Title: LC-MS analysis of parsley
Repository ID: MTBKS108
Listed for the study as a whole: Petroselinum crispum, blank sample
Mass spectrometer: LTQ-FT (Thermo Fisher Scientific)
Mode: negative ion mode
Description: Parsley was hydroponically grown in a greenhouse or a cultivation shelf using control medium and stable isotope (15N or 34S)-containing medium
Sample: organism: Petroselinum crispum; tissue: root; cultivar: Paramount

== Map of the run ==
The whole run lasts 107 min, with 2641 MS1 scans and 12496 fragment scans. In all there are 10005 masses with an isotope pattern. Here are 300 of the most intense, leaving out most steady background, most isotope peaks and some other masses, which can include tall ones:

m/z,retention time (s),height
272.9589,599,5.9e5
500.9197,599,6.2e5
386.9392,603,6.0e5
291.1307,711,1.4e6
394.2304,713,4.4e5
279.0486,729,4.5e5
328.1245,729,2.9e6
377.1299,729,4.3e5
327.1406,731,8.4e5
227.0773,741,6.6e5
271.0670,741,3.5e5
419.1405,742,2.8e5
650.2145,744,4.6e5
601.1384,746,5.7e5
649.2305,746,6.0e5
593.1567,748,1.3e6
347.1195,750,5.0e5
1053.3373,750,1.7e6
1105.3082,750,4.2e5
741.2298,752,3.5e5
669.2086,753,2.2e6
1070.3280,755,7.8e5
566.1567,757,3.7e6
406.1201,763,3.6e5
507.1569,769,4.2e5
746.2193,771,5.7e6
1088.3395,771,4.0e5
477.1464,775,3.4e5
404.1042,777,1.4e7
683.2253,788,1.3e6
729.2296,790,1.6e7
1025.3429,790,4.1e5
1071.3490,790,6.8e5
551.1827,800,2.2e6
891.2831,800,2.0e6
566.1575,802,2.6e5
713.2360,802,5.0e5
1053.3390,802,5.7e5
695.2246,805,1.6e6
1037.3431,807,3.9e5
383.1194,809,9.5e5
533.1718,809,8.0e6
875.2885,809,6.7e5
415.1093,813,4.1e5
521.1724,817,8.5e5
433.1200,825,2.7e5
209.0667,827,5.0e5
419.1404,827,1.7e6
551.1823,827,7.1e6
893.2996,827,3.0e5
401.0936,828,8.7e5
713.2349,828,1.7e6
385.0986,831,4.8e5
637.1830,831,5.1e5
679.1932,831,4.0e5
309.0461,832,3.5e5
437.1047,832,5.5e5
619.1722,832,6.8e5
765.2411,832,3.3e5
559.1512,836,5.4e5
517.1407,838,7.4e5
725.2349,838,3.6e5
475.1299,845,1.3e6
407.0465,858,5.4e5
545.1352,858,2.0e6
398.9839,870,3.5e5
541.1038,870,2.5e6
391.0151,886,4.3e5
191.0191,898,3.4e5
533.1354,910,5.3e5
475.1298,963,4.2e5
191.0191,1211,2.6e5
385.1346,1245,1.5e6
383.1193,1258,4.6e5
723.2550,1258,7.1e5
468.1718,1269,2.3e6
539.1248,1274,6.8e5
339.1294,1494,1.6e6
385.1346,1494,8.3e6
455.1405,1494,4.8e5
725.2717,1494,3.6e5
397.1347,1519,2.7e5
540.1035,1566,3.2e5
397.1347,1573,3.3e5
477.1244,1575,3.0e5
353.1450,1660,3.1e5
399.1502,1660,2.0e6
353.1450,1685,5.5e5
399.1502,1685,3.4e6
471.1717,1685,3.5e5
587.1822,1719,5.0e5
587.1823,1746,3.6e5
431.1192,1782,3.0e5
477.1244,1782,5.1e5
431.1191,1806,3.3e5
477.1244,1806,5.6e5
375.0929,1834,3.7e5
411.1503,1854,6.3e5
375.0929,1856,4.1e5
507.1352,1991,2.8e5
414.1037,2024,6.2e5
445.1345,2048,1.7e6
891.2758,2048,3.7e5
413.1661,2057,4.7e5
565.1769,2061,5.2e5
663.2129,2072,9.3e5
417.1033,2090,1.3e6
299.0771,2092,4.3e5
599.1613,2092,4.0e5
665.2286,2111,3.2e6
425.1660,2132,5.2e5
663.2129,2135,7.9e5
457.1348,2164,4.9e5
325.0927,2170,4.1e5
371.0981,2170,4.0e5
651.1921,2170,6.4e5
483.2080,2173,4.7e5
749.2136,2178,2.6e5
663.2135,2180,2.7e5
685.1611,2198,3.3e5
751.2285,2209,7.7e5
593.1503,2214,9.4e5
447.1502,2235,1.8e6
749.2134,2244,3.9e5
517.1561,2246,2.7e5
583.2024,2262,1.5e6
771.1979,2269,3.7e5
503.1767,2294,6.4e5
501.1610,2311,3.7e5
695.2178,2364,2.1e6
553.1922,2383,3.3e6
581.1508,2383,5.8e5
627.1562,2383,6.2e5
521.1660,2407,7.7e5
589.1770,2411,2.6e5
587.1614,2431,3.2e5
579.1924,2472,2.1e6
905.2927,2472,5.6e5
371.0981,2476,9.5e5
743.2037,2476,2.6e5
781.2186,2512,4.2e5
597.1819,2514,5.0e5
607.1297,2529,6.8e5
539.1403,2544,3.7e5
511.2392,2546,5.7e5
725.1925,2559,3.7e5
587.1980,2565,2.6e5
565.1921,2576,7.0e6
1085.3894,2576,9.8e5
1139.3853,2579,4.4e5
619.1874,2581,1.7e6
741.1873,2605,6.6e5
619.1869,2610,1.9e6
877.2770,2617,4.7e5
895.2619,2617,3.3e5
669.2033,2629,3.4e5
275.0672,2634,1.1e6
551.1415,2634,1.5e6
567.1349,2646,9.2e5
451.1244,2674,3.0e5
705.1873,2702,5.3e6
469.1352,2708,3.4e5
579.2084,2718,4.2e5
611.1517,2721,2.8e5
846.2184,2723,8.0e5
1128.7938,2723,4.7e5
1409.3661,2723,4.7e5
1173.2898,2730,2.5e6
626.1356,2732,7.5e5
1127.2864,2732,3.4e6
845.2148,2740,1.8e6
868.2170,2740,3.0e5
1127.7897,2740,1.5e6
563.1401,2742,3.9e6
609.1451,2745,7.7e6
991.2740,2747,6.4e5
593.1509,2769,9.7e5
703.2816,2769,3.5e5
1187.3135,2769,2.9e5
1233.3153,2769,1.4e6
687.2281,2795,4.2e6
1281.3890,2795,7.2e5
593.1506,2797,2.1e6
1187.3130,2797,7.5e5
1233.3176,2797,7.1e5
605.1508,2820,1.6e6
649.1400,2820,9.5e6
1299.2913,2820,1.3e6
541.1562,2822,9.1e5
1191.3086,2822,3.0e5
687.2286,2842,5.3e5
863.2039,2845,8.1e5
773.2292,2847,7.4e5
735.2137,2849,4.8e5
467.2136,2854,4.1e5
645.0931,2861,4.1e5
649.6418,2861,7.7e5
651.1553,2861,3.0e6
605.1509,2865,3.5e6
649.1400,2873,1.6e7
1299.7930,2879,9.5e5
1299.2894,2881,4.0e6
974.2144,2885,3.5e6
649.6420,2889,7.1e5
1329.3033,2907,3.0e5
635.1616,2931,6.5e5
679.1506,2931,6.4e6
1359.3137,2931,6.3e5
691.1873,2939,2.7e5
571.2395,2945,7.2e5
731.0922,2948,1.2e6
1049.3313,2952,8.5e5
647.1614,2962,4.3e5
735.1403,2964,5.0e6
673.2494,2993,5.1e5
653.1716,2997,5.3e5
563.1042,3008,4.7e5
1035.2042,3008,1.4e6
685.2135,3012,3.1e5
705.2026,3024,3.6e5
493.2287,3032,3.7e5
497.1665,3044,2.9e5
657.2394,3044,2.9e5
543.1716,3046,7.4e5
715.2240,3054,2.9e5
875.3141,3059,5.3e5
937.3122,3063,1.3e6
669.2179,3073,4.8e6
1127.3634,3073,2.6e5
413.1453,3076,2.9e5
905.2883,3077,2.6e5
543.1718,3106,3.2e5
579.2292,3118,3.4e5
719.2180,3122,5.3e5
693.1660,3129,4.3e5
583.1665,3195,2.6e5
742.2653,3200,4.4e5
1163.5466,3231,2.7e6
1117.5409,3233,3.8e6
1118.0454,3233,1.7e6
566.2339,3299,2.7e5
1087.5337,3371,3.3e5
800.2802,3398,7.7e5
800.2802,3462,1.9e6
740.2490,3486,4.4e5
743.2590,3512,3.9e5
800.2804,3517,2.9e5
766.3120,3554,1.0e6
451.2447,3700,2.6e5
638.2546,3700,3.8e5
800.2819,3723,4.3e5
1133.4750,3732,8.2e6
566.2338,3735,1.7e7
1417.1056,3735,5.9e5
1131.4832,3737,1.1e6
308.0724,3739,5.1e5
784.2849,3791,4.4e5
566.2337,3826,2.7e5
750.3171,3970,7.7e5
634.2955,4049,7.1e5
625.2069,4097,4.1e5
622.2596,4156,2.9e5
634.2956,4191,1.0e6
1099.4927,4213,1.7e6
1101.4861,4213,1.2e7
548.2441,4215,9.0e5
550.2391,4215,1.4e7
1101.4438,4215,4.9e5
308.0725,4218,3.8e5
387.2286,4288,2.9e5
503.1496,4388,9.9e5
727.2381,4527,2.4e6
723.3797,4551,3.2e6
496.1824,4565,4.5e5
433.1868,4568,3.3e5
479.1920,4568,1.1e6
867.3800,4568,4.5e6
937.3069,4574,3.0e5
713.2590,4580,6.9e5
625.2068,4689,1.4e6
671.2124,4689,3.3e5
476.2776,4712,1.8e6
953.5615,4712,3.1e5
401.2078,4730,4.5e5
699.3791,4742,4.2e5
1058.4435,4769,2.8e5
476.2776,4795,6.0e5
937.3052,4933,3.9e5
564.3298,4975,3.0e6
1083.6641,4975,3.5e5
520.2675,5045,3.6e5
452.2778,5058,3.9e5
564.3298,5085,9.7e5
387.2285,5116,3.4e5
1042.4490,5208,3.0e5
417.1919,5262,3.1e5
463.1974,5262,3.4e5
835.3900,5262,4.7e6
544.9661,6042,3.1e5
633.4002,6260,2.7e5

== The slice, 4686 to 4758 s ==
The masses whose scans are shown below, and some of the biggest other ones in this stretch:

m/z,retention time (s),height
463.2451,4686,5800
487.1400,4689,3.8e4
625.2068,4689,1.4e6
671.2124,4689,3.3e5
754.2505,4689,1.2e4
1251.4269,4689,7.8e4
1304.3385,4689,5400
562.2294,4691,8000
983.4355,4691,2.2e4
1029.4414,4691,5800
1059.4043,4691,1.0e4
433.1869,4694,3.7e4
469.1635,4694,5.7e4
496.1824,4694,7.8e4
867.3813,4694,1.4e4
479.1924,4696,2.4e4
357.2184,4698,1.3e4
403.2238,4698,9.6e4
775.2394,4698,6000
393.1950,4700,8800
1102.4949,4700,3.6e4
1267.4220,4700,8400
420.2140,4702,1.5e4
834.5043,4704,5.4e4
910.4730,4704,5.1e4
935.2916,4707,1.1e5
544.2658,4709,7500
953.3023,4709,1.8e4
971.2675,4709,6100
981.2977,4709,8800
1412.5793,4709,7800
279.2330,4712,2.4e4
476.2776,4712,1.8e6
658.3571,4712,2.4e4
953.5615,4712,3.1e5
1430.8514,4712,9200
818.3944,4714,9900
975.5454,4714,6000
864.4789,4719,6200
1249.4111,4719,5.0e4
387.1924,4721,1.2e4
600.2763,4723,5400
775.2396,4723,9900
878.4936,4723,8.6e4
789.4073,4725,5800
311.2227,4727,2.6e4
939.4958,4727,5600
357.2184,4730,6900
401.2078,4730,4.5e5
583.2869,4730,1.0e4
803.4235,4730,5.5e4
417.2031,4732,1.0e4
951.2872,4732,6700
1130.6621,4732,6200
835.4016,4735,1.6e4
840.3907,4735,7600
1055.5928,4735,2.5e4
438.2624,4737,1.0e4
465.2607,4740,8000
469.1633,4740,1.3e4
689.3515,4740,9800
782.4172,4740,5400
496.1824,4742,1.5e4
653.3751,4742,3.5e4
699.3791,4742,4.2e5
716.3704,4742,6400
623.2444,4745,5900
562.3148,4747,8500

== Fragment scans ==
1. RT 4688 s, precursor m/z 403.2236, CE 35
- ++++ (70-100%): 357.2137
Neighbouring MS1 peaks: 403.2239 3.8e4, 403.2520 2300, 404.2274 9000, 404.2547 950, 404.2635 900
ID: Tentative composition C22H31N2O5-.

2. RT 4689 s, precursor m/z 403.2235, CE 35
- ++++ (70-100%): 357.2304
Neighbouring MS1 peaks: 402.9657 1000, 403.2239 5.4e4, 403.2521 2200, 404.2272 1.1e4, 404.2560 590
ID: Tentative composition C22H31N2O5-. This scan alone may not settle the call.

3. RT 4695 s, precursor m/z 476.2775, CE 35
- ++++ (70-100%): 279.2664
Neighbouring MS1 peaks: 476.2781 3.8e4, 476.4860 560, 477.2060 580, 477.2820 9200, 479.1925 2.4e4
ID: Tentative composition C23H43NO7P-. This scan alone may not settle the call.

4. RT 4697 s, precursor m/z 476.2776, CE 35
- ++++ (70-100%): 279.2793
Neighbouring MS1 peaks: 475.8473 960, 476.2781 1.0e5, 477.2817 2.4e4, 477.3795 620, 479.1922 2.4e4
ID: Ion formula C23H43NO7P-; adduct and structure open. This scan alone may not settle the call.

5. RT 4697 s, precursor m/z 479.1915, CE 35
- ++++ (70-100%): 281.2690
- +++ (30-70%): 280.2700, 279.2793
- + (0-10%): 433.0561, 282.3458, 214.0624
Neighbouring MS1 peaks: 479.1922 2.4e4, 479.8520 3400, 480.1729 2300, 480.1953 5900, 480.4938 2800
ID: Tentative composition C24H31O10-. This scan alone may not settle the call. Some main peaks are unassigned, so the spectrum may be mixed.

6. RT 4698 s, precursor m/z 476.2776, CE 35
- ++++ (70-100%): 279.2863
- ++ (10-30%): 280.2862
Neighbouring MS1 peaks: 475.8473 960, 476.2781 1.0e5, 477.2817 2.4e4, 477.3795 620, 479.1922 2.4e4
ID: Ion formula C23H43NO7P-; adduct and structure open. This scan alone may not settle the call. Some main peaks are unassigned, so the spectrum may be mixed.

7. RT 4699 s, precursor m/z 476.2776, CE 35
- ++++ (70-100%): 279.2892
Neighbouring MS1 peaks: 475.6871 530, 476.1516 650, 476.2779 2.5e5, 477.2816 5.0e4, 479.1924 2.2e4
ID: Ion formula C23H43NO7P-; adduct and structure open. This scan alone may not settle the call.

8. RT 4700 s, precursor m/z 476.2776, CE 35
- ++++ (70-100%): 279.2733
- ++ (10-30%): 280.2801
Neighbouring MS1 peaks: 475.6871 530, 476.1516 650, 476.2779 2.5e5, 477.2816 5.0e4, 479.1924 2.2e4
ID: Ion formula C23H43NO7P-; adduct and structure open. This scan alone may not settle the call.

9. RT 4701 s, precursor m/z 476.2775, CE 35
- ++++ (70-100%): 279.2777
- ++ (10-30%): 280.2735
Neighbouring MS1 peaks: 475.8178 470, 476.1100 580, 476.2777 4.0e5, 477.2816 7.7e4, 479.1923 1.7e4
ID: Ion formula C23H43NO7P-; adduct and structure open. This scan alone may not settle the call.

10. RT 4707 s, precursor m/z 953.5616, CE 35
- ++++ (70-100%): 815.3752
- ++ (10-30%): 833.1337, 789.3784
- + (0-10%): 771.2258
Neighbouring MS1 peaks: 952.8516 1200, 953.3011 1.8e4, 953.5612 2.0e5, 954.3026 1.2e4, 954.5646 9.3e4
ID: Ion formula C46H87N2O14P2-; adduct and structure open. This ion alone may not settle the call. Some main peaks are unassigned, so the spectrum may be mixed.

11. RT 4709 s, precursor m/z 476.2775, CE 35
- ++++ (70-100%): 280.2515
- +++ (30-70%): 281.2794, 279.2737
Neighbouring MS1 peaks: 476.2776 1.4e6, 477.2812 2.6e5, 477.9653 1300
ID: Ion formula C23H43NO7P-; adduct and structure open. This scan alone may not settle the call.

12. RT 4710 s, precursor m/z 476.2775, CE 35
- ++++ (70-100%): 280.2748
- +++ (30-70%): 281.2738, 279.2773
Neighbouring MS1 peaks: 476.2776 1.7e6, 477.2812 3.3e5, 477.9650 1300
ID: Ion formula C23H43NO7P-; adduct and structure open. This scan alone may not settle the call.

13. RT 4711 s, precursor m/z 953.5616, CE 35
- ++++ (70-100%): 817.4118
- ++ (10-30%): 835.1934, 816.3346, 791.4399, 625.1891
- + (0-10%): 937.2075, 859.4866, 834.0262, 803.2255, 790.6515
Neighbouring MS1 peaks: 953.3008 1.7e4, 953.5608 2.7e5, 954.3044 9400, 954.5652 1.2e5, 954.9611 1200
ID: Ion formula C46H87N2O14P2-; adduct and structure open. This ion alone may not settle the call. Some main peaks are unassigned, so the spectrum may be mixed.

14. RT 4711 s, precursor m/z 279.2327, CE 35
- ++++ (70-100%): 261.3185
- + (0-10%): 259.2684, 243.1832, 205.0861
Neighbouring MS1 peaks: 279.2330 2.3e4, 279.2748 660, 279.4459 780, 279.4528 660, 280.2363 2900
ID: Tentative composition C18H31O2-. Some main peaks are unassigned, so the spectrum may be mixed.

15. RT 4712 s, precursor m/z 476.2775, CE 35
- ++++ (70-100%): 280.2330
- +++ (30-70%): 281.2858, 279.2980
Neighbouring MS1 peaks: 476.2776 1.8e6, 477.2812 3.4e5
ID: C23H43NO7P-; most likely C23H44NO7P as [M-H]-. No structure assigned. Class: Glycerophospholipids. This scan alone may not settle the call.
Annotated peaks: 281.2858 = C19H37O-

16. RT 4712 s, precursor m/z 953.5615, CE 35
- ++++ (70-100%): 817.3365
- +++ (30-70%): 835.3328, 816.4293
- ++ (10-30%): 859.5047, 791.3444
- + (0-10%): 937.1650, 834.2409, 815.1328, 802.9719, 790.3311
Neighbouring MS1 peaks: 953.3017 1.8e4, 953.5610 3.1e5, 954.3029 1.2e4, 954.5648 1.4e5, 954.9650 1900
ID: Ion formula C46H87N2O14P2-; adduct and structure open. This ion alone may not settle the call. Some main peaks are unassigned, so the spectrum may be mixed.

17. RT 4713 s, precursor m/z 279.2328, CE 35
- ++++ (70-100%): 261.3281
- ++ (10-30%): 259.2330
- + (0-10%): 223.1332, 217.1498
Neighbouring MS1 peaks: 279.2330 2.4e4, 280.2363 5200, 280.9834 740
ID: Tentative composition C18H31O2-. Some main peaks are unassigned, so the spectrum may be mixed.

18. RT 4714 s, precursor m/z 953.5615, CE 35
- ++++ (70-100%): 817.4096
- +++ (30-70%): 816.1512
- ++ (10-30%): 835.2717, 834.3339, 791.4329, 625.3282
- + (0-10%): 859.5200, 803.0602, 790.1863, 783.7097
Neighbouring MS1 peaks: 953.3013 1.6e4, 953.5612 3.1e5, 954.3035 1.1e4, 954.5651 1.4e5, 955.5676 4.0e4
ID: Ion formula C46H87N2O14P2-; adduct and structure open. This ion alone may not settle the call. Some main peaks are unassigned, so the spectrum may be mixed.

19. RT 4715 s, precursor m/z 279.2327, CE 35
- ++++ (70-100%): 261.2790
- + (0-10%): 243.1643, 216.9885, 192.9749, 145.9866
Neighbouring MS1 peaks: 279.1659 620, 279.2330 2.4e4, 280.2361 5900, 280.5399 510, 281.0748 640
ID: Tentative composition C18H31O2-. Some main peaks are unassigned, so the spectrum may be mixed.

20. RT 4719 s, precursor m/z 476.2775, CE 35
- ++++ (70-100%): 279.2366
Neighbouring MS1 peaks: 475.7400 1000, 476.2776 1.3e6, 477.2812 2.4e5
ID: Ion formula C23H43NO7P-; adduct and structure open. This scan alone may not settle the call.

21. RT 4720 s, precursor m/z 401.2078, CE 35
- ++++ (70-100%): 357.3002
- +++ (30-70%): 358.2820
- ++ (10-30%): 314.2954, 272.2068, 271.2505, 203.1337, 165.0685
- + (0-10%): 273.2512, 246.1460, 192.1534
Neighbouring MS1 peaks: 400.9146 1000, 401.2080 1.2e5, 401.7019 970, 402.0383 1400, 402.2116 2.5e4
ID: Tentative composition C22H29N2O5-. Some main peaks are unassigned, so the spectrum may be mixed.

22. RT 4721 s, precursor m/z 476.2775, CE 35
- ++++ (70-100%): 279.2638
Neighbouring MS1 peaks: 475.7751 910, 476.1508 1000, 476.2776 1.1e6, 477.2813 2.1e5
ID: Tentative composition C23H43NO7P-. This scan alone may not settle the call.

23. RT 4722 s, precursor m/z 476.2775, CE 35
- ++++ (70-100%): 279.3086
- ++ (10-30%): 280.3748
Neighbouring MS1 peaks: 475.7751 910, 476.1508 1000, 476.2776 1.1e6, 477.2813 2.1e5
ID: Tentative composition C23H43NO7P-. This scan alone may not settle the call. Some main peaks are unassigned, so the spectrum may be mixed.

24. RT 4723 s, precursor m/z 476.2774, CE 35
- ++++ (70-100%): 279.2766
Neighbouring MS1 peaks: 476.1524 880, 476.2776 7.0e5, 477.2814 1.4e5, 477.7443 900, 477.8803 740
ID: Tentative composition C23H43NO7P-. This scan alone may not settle the call.

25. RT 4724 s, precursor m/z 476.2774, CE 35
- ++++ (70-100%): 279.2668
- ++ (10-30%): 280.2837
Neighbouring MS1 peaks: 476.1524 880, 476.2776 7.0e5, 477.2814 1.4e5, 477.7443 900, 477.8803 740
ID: Tentative composition C23H43NO7P-. This scan alone may not settle the call.

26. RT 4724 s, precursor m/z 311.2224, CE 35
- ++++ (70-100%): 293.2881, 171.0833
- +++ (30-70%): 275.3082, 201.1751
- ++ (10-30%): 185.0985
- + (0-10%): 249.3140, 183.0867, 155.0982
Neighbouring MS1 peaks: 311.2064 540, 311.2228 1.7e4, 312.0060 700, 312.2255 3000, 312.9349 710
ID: Tentative composition C18H31O4-. Some main peaks are unassigned, so the spectrum may be mixed.

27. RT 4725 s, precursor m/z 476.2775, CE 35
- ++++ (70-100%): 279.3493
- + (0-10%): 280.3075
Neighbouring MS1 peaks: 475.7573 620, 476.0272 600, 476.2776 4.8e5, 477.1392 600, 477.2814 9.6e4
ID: Tentative composition C23H43NO7P-. This scan alone may not settle the call. Some main peaks are unassigned, so the spectrum may be mixed.

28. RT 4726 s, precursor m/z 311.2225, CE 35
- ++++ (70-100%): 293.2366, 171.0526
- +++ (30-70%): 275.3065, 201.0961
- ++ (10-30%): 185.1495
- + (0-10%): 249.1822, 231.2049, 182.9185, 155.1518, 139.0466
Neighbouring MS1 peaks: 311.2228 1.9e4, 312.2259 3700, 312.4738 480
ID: Tentative composition C18H31O4-. Some main peaks are unassigned, so the spectrum may be mixed.

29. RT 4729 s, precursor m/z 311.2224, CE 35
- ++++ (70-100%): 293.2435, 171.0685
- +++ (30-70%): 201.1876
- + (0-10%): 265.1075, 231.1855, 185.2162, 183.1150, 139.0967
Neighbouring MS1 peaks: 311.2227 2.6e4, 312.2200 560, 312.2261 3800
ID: Tentative composition C18H31O4-. Some main peaks are unassigned, so the spectrum may be mixed.

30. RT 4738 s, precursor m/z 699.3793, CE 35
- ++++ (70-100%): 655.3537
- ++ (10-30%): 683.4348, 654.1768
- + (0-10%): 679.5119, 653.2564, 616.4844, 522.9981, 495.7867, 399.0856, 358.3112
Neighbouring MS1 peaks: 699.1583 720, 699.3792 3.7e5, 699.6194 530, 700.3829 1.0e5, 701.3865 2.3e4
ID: Candidate ion formulas, none certain: C45H51N2O5- 0.10. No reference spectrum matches.

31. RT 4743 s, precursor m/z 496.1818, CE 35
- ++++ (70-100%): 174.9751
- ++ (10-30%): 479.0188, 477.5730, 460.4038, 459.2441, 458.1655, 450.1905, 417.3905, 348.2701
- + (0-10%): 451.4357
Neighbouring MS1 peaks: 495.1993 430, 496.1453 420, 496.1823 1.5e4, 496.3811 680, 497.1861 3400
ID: Candidate ion formulas, none certain: C23H30NO11- 0.21. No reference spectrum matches.

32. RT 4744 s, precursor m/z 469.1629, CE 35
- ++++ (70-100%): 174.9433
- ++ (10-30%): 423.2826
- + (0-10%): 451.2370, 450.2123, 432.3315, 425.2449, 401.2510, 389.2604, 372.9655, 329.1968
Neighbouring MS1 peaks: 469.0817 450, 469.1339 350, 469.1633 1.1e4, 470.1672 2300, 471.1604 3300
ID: Candidate ion formulas, none certain: C23H30ClO8- 0.20. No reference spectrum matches.

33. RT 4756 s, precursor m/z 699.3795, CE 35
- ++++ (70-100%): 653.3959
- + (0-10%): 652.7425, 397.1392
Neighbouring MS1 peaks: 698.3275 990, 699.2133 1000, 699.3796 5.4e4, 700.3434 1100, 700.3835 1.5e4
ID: Tentative composition C32H59O16-. This ion alone may not settle the call. Some main peaks are unassigned, so the spectrum may be mixed.

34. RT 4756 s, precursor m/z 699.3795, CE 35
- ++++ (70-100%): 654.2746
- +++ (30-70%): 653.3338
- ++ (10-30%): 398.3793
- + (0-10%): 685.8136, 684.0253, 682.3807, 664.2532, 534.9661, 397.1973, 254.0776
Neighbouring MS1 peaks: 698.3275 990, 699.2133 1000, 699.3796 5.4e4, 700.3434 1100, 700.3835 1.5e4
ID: Tentative composition C32H59O16-. This ion alone may not settle the call. Some main peaks are unassigned, so the spectrum may be mixed.

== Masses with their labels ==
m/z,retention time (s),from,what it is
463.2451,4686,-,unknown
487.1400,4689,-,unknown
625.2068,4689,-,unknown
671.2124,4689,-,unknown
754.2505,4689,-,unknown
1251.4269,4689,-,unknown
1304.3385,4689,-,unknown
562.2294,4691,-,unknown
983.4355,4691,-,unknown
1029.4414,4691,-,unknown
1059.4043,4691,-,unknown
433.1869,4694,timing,probably [M-H]- of the molecule that gives 479.1924 (tentatively C23H30O8)
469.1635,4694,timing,probably [M+Cl]- of the molecule that gives 479.1924 (tentatively C23H30O8)
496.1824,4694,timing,probably [M+NO3]- of the molecule that gives 479.1924 (tentatively C23H30O8)
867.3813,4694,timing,probably [2M-H]- of the molecule that gives 479.1924 (tentatively C23H30O8)
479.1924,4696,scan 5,"tentatively C24H31O10- (the spectrum may be mixed), which with 433.1869, 469.1635, 496.1824 and 867.3813 fits [M+HCOO]- of C23H30O8"
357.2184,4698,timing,probably [M-H]- of the molecule that gives 403.2238 (tentatively C21H30N2O3)
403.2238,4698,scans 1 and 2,"tentatively C22H31N2O5-, which with 357.2184, 393.1950 and 420.2140 fits [M+HCOO]- of C21H30N2O3"
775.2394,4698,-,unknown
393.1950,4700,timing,probably [M+Cl]- of the molecule that gives 403.2238 (tentatively C21H30N2O3)
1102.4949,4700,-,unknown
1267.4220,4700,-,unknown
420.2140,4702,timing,probably [M+NO3]- of the molecule that gives 403.2238 (tentatively C21H30N2O3)
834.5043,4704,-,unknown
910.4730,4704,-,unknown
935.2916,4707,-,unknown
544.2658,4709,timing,probably [M-H+HCOONa]- of the molecule that gives 476.2776 (C23H44NO7P)
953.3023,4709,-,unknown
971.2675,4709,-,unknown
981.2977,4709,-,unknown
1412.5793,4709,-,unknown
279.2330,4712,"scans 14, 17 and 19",tentatively C18H31O2- (the spectrum may be mixed)
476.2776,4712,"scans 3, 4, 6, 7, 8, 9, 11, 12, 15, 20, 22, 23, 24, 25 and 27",probably C23H44NO7P [M-H]-
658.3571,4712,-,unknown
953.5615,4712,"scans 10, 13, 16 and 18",probably C46H87N2O14P2- (the spectrum may be mixed)
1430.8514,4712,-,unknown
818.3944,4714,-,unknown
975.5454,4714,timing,probably [2M+Na-2H]- of the molecule that gives 476.2776 (C23H44NO7P)
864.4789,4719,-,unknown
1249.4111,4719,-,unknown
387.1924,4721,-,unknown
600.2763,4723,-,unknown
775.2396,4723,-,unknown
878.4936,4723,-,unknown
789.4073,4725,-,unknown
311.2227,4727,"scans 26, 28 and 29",tentatively C18H31O4- (the spectrum may be mixed)
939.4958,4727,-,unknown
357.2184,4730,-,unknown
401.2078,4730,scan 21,tentatively C22H29N2O5- (the spectrum may be mixed)
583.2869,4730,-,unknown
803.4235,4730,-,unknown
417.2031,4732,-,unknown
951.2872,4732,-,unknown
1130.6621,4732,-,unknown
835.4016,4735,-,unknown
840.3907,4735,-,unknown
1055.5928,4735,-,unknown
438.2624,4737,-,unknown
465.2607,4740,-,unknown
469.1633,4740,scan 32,unknown
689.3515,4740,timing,probably [M+Cl]- of the molecule that gives 699.3791 (tentatively C31H58O14)
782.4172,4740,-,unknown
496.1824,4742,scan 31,unknown
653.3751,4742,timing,probably [M-H]- of the molecule that gives 699.3791 (tentatively C31H58O14)
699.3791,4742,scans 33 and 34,"tentatively C32H59O16- (the spectrum may be mixed), which with 653.3751, 689.3515 and 716.3704 fits [M+HCOO]- of C31H58O14"
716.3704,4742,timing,probably [M+NO3]- of the molecule that gives 699.3791 (tentatively C31H58O14)
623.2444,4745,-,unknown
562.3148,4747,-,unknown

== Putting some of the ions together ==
- At 4696 s, 5 masses probably come from one molecule, C23H30O8: 479.1924 [M+HCOO]-, 433.1869 [M-H]-, 469.1635 [M+Cl]-, 496.1824 [M+NO3]- and 867.3813 [2M-H]-.
- At 4698 s, 4 masses probably come from one molecule, C21H30N2O3: 403.2238 [M+HCOO]-, 357.2184 [M-H]-, 393.1950 [M+Cl]- and 420.2140 [M+NO3]-.
- At 4712 s, 3 masses probably come from one molecule, C23H44NO7P: 476.2776 [M-H]-, 544.2658 [M-H+HCOONa]- and 975.5454 [2M+Na-2H]-.
- At 4742 s, 4 masses probably come from one molecule, C31H58O14: 699.3791 [M+HCOO]-, 653.3751 [M-H]-, 689.3515 [M+Cl]- and 716.3704 [M+NO3]-.